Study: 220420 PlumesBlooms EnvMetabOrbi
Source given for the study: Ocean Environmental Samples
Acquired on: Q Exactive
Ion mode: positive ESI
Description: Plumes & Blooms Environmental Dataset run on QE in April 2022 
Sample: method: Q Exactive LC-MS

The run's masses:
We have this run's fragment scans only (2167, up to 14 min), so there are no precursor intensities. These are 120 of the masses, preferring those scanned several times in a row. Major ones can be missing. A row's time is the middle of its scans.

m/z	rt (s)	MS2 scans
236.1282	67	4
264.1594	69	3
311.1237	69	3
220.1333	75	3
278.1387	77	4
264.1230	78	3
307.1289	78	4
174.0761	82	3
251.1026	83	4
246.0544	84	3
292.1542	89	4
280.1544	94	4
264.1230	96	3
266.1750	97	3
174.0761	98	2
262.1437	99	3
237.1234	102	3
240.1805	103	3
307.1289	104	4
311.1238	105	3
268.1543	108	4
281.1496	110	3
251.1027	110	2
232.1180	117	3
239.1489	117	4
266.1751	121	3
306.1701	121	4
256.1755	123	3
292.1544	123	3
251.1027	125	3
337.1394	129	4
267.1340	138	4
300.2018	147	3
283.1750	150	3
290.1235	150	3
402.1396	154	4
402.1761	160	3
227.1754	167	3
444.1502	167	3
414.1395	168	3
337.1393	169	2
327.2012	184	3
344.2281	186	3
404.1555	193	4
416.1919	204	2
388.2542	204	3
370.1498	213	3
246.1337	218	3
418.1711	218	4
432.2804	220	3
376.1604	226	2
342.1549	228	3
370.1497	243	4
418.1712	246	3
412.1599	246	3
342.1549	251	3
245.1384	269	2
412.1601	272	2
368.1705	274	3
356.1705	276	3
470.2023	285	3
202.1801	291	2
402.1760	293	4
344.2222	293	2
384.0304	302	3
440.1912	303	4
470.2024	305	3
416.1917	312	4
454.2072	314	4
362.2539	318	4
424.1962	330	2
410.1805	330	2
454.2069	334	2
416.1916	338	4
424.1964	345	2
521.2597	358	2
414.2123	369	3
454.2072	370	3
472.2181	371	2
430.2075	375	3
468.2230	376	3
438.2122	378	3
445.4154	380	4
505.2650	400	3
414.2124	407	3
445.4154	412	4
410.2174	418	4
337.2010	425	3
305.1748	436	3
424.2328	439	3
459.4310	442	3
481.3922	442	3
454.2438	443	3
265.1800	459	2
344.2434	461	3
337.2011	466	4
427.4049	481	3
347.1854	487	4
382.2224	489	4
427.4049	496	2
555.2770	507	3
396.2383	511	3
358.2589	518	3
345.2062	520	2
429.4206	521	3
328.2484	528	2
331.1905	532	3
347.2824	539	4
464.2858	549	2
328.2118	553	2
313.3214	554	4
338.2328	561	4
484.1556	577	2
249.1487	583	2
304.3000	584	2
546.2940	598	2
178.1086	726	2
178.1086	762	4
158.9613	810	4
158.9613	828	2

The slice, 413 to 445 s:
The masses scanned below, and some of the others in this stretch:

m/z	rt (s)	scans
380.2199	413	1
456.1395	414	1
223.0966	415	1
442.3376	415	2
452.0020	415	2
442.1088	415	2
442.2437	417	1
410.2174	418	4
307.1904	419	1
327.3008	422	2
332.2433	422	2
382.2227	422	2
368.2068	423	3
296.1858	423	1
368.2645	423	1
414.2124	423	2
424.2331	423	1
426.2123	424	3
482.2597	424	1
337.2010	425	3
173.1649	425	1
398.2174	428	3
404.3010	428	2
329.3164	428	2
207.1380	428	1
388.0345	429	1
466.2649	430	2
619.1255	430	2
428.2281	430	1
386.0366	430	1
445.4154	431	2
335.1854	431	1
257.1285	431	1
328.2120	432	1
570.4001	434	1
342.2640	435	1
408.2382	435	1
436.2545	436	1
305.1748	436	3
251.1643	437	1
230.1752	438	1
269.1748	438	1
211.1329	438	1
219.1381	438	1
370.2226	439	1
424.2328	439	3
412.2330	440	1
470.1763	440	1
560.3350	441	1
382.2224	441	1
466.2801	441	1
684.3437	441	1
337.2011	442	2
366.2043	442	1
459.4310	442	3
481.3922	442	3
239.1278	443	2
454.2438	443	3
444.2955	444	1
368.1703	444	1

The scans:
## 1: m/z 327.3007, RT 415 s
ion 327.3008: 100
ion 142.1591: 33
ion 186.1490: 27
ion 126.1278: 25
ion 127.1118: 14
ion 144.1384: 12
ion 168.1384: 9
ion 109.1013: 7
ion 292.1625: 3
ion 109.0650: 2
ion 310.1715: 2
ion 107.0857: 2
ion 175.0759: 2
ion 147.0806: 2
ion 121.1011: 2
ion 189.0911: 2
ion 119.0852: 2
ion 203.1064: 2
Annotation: Ion formula probably C19H39N2O2+. (p = 0.75)

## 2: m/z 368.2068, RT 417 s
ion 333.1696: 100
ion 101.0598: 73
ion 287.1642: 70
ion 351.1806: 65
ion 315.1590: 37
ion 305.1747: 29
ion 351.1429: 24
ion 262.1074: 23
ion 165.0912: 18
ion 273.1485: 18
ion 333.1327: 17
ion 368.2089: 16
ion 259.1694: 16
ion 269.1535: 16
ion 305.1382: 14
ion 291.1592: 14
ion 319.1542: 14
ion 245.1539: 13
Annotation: Ion C19H30NO6+, likely [M+NH4]+ of C19H26O6; structure open. (p = 0.95)

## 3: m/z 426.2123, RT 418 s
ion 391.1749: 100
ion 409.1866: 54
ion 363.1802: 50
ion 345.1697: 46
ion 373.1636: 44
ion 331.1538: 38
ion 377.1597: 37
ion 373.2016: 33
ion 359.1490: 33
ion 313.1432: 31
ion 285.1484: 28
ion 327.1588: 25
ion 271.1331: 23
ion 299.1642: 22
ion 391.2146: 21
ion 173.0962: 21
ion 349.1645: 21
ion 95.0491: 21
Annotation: Ion C21H32NO8+, likely [M+NH4]+ of C21H28O8; structure open. (p = 0.97)

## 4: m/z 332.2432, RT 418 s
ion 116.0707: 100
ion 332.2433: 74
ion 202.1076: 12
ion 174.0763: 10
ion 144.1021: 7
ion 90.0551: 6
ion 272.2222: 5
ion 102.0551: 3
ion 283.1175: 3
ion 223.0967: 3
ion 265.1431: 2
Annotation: Ion formula probably C17H34NO5+. (p = 0.85).
Structure candidates for C17H33NO5 [M+H]+, most likely first: 3-[2-carboxyethyl(3-octoxypropyl)amino]propanoic acid, CCCCCCCCOCCCN(CCC(=O)O)CCC(=O)O: 0.11; not listed: 0.89

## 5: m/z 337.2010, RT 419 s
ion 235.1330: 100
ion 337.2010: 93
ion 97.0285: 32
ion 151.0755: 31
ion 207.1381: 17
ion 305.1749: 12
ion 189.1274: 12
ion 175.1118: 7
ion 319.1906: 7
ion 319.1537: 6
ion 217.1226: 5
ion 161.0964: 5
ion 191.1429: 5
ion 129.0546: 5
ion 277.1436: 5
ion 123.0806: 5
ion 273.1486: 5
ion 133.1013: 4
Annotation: Ion formula C19H29O5+; adduct and structure open. (p = 1.00)

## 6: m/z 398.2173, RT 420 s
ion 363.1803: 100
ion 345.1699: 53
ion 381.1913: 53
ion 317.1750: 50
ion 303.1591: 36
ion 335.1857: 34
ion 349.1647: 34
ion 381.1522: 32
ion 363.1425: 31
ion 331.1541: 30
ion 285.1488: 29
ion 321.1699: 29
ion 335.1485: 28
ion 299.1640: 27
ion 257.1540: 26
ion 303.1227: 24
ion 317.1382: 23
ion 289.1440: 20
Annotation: Neutral losses: NH3 to 381.1913, H2O + NH3 to 363.1803. Candidate ion formulas, none certain: C20H32NO7+ 0.87. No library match.

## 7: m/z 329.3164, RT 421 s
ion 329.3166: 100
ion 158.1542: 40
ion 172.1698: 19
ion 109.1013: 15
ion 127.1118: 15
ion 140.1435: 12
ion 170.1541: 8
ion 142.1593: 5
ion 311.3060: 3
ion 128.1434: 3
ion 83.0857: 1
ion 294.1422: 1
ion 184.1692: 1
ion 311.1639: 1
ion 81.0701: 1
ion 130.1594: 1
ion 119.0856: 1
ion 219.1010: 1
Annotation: Ion formula C19H41N2O2+; adduct and structure open. (p = 0.99)

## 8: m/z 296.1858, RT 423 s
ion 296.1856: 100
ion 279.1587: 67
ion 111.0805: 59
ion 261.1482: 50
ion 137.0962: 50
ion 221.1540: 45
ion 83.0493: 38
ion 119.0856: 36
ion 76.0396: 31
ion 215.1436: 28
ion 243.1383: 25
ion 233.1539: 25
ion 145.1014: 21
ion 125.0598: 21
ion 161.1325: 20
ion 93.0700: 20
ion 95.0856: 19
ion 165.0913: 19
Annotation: Ion formula C16H26NO4+; adduct and structure open. (p = 0.98)

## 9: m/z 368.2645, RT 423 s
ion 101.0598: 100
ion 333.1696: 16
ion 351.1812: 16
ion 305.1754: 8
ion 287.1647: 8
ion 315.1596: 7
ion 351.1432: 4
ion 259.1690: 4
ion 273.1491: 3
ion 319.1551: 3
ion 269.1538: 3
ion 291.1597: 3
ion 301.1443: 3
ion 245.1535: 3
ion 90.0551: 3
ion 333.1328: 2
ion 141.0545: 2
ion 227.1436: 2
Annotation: Ion C17H38NO7+, likely [M+NH4]+ of C17H34O7; structure open. (p = 0.90)

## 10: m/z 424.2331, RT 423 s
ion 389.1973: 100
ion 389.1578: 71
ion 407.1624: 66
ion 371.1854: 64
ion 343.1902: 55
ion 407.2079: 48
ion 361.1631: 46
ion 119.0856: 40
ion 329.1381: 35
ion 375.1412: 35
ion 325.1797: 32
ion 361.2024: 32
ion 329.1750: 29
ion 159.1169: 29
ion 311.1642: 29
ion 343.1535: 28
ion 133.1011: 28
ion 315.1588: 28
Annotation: Neutral losses: H2O + NH3 to 389.1973. Ion C22H34NO7+, likely [M+NH4]+ of C22H30O7; structure open. (p = 0.94)

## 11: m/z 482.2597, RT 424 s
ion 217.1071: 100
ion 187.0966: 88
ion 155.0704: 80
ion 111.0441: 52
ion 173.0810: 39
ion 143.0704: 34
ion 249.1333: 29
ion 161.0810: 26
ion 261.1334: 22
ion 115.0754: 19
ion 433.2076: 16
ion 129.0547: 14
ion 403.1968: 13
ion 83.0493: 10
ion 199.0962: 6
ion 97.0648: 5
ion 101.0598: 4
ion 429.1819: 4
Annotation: Ion C21H40NO11+, likely [M+NH4]+ of C21H36O11; structure open. (p = 0.94)

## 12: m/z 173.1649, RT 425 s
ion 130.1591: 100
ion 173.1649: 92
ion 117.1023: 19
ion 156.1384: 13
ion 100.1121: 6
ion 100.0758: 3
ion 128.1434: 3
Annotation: Ion C9H21N2O+, likely [M+H]+ of C9H20N2O; structure open. (p = 0.99). Class: Organic carbonic acids and derivatives.
Structure candidates for C9H20N2O [M+H]+, most likely first: 1,1-dibutylurea, CCCCN(CCCC)C(N)=O: 0.46; not listed: 0.54

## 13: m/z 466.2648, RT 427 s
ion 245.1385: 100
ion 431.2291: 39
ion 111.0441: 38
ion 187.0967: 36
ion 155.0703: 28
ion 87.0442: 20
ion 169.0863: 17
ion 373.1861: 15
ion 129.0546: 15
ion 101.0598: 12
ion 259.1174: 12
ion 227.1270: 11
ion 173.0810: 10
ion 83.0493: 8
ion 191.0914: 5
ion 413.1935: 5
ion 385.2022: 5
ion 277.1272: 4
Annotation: Ion C21H40NO10+, likely [M+NH4]+ of C21H36O10; structure open. (p = 0.92)

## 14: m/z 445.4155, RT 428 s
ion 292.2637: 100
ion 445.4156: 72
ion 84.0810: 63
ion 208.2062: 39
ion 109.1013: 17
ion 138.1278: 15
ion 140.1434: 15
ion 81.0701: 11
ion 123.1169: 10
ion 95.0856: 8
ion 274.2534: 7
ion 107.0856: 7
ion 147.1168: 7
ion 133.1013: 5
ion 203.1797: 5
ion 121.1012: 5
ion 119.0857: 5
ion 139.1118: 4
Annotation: Ion C29H53N2O+, likely [M+H]+ of C29H52N2O; structure open. (p = 0.75).
Structure candidates for C29H52N2O [M+H]+, most likely first: CC(C)=CCNCCCCN(CC=C(C)C)CC1C(C)=CCC2C(C)(C)C(O)CCC12C: 0.16; not listed: 0.84

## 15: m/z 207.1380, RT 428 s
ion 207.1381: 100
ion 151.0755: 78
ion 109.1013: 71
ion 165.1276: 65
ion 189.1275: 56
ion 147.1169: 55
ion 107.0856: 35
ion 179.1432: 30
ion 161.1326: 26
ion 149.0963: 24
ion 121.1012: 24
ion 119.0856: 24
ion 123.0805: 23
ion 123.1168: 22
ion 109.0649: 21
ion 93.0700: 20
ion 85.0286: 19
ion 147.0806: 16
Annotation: Ion formula C13H19O2+; adduct and structure open. (p = 1.00)

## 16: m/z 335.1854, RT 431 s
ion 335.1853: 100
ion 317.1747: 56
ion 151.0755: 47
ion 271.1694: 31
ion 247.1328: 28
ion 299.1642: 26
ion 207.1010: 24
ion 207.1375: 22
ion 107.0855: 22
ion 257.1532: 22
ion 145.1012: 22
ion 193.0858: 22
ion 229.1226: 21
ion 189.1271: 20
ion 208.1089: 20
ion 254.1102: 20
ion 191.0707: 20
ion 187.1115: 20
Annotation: Ion formula C19H27O5+; adduct and structure open. (p = 0.99)

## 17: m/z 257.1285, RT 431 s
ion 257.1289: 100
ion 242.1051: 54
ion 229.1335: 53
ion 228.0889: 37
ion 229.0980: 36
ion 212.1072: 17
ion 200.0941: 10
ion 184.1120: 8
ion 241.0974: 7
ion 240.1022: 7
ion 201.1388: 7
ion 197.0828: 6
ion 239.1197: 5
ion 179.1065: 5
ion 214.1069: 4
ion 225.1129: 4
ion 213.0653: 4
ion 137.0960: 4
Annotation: Ion formula C15H17N2O2+; adduct and structure open. (p = 1.00)

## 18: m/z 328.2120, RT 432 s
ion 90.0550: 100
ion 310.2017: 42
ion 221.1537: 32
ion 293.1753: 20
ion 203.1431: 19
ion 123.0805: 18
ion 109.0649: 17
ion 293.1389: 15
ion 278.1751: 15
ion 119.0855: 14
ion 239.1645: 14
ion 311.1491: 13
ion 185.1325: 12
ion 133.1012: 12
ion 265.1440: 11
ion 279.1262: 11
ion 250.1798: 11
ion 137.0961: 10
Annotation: Ion formula C17H30NO5+; adduct and structure open. (p = 0.98)

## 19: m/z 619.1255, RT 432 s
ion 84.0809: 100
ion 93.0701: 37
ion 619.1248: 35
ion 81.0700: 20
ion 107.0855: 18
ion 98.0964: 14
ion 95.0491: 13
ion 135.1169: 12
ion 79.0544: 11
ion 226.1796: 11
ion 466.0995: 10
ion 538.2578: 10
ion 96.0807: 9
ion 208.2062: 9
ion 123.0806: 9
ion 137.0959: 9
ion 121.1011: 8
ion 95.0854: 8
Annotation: By mass alone: 107.0855 C8H11+, 98.0964 C6H12N+, 93.0701 C7H9+, 84.0809 C5H10N+, 81.0700 C6H9+. Often a marker: 84.0809 (lysine or pipecolate immonium); isomers are possible. Candidate ion formulas, none certain: C23H27N2O18+ 0.44. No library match.

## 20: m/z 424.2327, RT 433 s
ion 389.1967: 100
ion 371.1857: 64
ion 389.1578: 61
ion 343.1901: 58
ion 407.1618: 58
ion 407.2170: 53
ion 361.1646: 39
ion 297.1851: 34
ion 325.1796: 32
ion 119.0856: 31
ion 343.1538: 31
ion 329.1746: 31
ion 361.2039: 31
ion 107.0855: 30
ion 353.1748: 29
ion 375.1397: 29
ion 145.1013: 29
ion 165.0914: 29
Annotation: Ion C22H34NO7+, likely [M+NH4]+ of C22H30O7; structure open. (p = 0.95)

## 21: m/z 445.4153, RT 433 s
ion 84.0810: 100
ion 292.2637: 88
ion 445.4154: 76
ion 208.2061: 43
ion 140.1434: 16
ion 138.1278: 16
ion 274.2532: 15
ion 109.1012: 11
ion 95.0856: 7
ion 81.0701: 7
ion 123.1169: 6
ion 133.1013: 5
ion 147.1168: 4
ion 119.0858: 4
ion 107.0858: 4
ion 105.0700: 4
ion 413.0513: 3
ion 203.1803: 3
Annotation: Ion C29H53N2O+, likely [M+H]+ of C29H52N2O; structure open. (p = 0.76).
Structure candidates for C29H52N2O [M+H]+, most likely first: CC(C)=CCNCCCCN(CC=C(C)C)CC1C(C)=CCC2C(C)(C)C(O)CCC12C: 0.16; not listed: 0.84

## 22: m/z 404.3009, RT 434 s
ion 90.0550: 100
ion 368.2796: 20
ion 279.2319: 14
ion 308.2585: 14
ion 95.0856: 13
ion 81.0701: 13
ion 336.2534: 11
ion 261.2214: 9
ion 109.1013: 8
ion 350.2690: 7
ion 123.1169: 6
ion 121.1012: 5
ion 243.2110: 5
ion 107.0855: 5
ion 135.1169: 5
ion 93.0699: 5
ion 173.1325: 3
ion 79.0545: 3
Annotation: Level 3: related to the [M+H]+ ion of Ala-aMCA, CC(NC(=O)CCC(C)C1CCC2C3C(O)C(O)C4CC(O)CCC4(C)C3CCC12C)C(=O)O, with -C6H4 (-76.0313 Da). So [M+H]+ of C21H41NO6. The link is tentative.

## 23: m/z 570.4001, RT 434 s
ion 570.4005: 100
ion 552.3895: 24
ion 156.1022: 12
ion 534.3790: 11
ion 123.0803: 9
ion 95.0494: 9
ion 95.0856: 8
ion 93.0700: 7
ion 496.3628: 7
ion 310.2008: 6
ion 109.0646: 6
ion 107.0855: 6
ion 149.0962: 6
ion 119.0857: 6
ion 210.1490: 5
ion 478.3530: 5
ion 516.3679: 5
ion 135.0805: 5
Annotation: Ion C31H56NO8+, likely [M+H]+ of C31H55NO8; structure open. (p = 0.84)

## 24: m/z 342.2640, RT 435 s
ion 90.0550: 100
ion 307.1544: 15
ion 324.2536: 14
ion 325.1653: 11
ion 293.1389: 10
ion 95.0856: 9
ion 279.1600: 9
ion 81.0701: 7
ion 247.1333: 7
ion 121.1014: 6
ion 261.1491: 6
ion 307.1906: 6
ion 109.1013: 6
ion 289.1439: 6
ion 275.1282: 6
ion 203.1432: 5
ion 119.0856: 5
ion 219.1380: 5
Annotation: Ion formula C19H36NO4+; adduct and structure open. (p = 0.94)

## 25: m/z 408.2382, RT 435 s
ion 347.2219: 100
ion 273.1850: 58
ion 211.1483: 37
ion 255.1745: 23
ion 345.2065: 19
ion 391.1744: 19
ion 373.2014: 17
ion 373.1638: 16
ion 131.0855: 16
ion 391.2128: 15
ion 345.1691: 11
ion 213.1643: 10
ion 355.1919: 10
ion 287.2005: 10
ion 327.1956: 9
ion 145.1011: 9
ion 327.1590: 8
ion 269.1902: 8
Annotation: Ion C22H34NO6+, likely [M+NH4]+ of C22H30O6; structure open. (p = 0.99)

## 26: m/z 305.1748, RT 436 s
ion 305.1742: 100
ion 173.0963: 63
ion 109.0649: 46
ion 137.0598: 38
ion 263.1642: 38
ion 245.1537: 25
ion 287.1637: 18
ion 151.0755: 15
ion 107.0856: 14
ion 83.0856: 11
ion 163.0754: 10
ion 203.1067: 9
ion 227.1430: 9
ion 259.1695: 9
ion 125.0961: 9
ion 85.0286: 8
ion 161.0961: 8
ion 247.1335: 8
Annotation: Ion formula C18H25O4+; adduct and structure open. (p = 1.00)

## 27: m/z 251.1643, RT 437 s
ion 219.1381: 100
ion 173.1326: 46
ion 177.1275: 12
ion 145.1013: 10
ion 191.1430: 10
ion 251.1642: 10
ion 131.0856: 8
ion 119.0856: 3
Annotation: Ion formula C15H23O3+; adduct and structure open. (p = 1.00)

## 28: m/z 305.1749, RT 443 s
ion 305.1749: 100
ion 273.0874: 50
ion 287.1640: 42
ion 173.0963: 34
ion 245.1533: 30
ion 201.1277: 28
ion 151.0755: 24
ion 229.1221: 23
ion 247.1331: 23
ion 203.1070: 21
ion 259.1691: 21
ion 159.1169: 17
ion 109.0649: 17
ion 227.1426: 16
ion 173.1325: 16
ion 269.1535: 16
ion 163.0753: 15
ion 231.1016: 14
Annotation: Neutral losses: H2O to 287.1640, CH2O2 to 259.1691, C2H4O2 to 245.1533, C6H10O4 to 159.1169. Ion formula C18H25O4+; adduct and structure open. (p = 1.00)

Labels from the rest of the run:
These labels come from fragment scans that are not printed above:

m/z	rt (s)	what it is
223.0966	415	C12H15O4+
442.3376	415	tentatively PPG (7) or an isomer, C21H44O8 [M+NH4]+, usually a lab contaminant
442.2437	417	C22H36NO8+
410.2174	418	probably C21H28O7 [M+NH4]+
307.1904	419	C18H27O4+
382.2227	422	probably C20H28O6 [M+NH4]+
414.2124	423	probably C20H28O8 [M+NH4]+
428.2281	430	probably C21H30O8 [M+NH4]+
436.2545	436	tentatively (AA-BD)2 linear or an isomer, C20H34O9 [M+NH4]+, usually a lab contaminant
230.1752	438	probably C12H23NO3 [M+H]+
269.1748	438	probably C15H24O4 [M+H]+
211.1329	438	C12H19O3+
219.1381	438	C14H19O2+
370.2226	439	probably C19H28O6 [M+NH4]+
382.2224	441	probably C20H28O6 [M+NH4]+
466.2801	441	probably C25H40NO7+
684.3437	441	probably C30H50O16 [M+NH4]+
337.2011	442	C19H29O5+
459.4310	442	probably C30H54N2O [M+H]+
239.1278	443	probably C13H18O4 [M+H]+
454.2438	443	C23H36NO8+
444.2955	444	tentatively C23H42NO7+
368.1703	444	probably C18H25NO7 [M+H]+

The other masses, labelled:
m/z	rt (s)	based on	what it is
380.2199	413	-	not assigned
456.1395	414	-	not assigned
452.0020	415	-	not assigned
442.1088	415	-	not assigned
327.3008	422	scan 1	tentatively C19H39N2O2+
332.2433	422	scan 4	tentatively C17H34NO5+
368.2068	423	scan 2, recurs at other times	probably C19H26O6 [M+NH4]+ (perhaps background, or a peak's tail)
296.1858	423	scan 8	C16H26NO4+
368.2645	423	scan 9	probably C17H34O7 [M+NH4]+
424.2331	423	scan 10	probably C22H30O7 [M+NH4]+
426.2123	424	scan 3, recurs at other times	probably C21H28O8 [M+NH4]+ (perhaps background, or a peak's tail)
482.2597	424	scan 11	probably C21H36O11 [M+NH4]+
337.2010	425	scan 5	C19H29O5+
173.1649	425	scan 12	probably C9H20N2O [M+H]+
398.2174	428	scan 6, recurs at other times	not assigned (perhaps background, or a peak's tail)
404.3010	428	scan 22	probably C21H41NO6 [M+H]+
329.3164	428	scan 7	C19H41N2O2+
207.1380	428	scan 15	C13H19O2+
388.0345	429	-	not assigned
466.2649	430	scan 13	probably C21H36O10 [M+NH4]+
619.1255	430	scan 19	not assigned
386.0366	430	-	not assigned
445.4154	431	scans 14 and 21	probably C29H52N2O [M+H]+
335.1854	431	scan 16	C19H27O5+
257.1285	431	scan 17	C15H17N2O2+
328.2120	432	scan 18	C17H30NO5+
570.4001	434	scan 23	probably C31H55NO8 [M+H]+
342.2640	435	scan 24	C19H36NO4+
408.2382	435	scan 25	probably C22H30O6 [M+NH4]+
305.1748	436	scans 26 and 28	C18H25O4+
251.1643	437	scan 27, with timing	probably [M+H-H2O]+ of the molecule that gives 269.1748 (C15H24O4)
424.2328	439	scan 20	probably C22H30O7 [M+NH4]+
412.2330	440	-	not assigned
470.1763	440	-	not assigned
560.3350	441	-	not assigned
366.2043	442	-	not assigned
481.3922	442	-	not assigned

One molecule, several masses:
- At 438 s, 2 masses probably come from one molecule, C15H24O4: 269.1748 [M+H]+ and 251.1643 [M+H-H2O]+.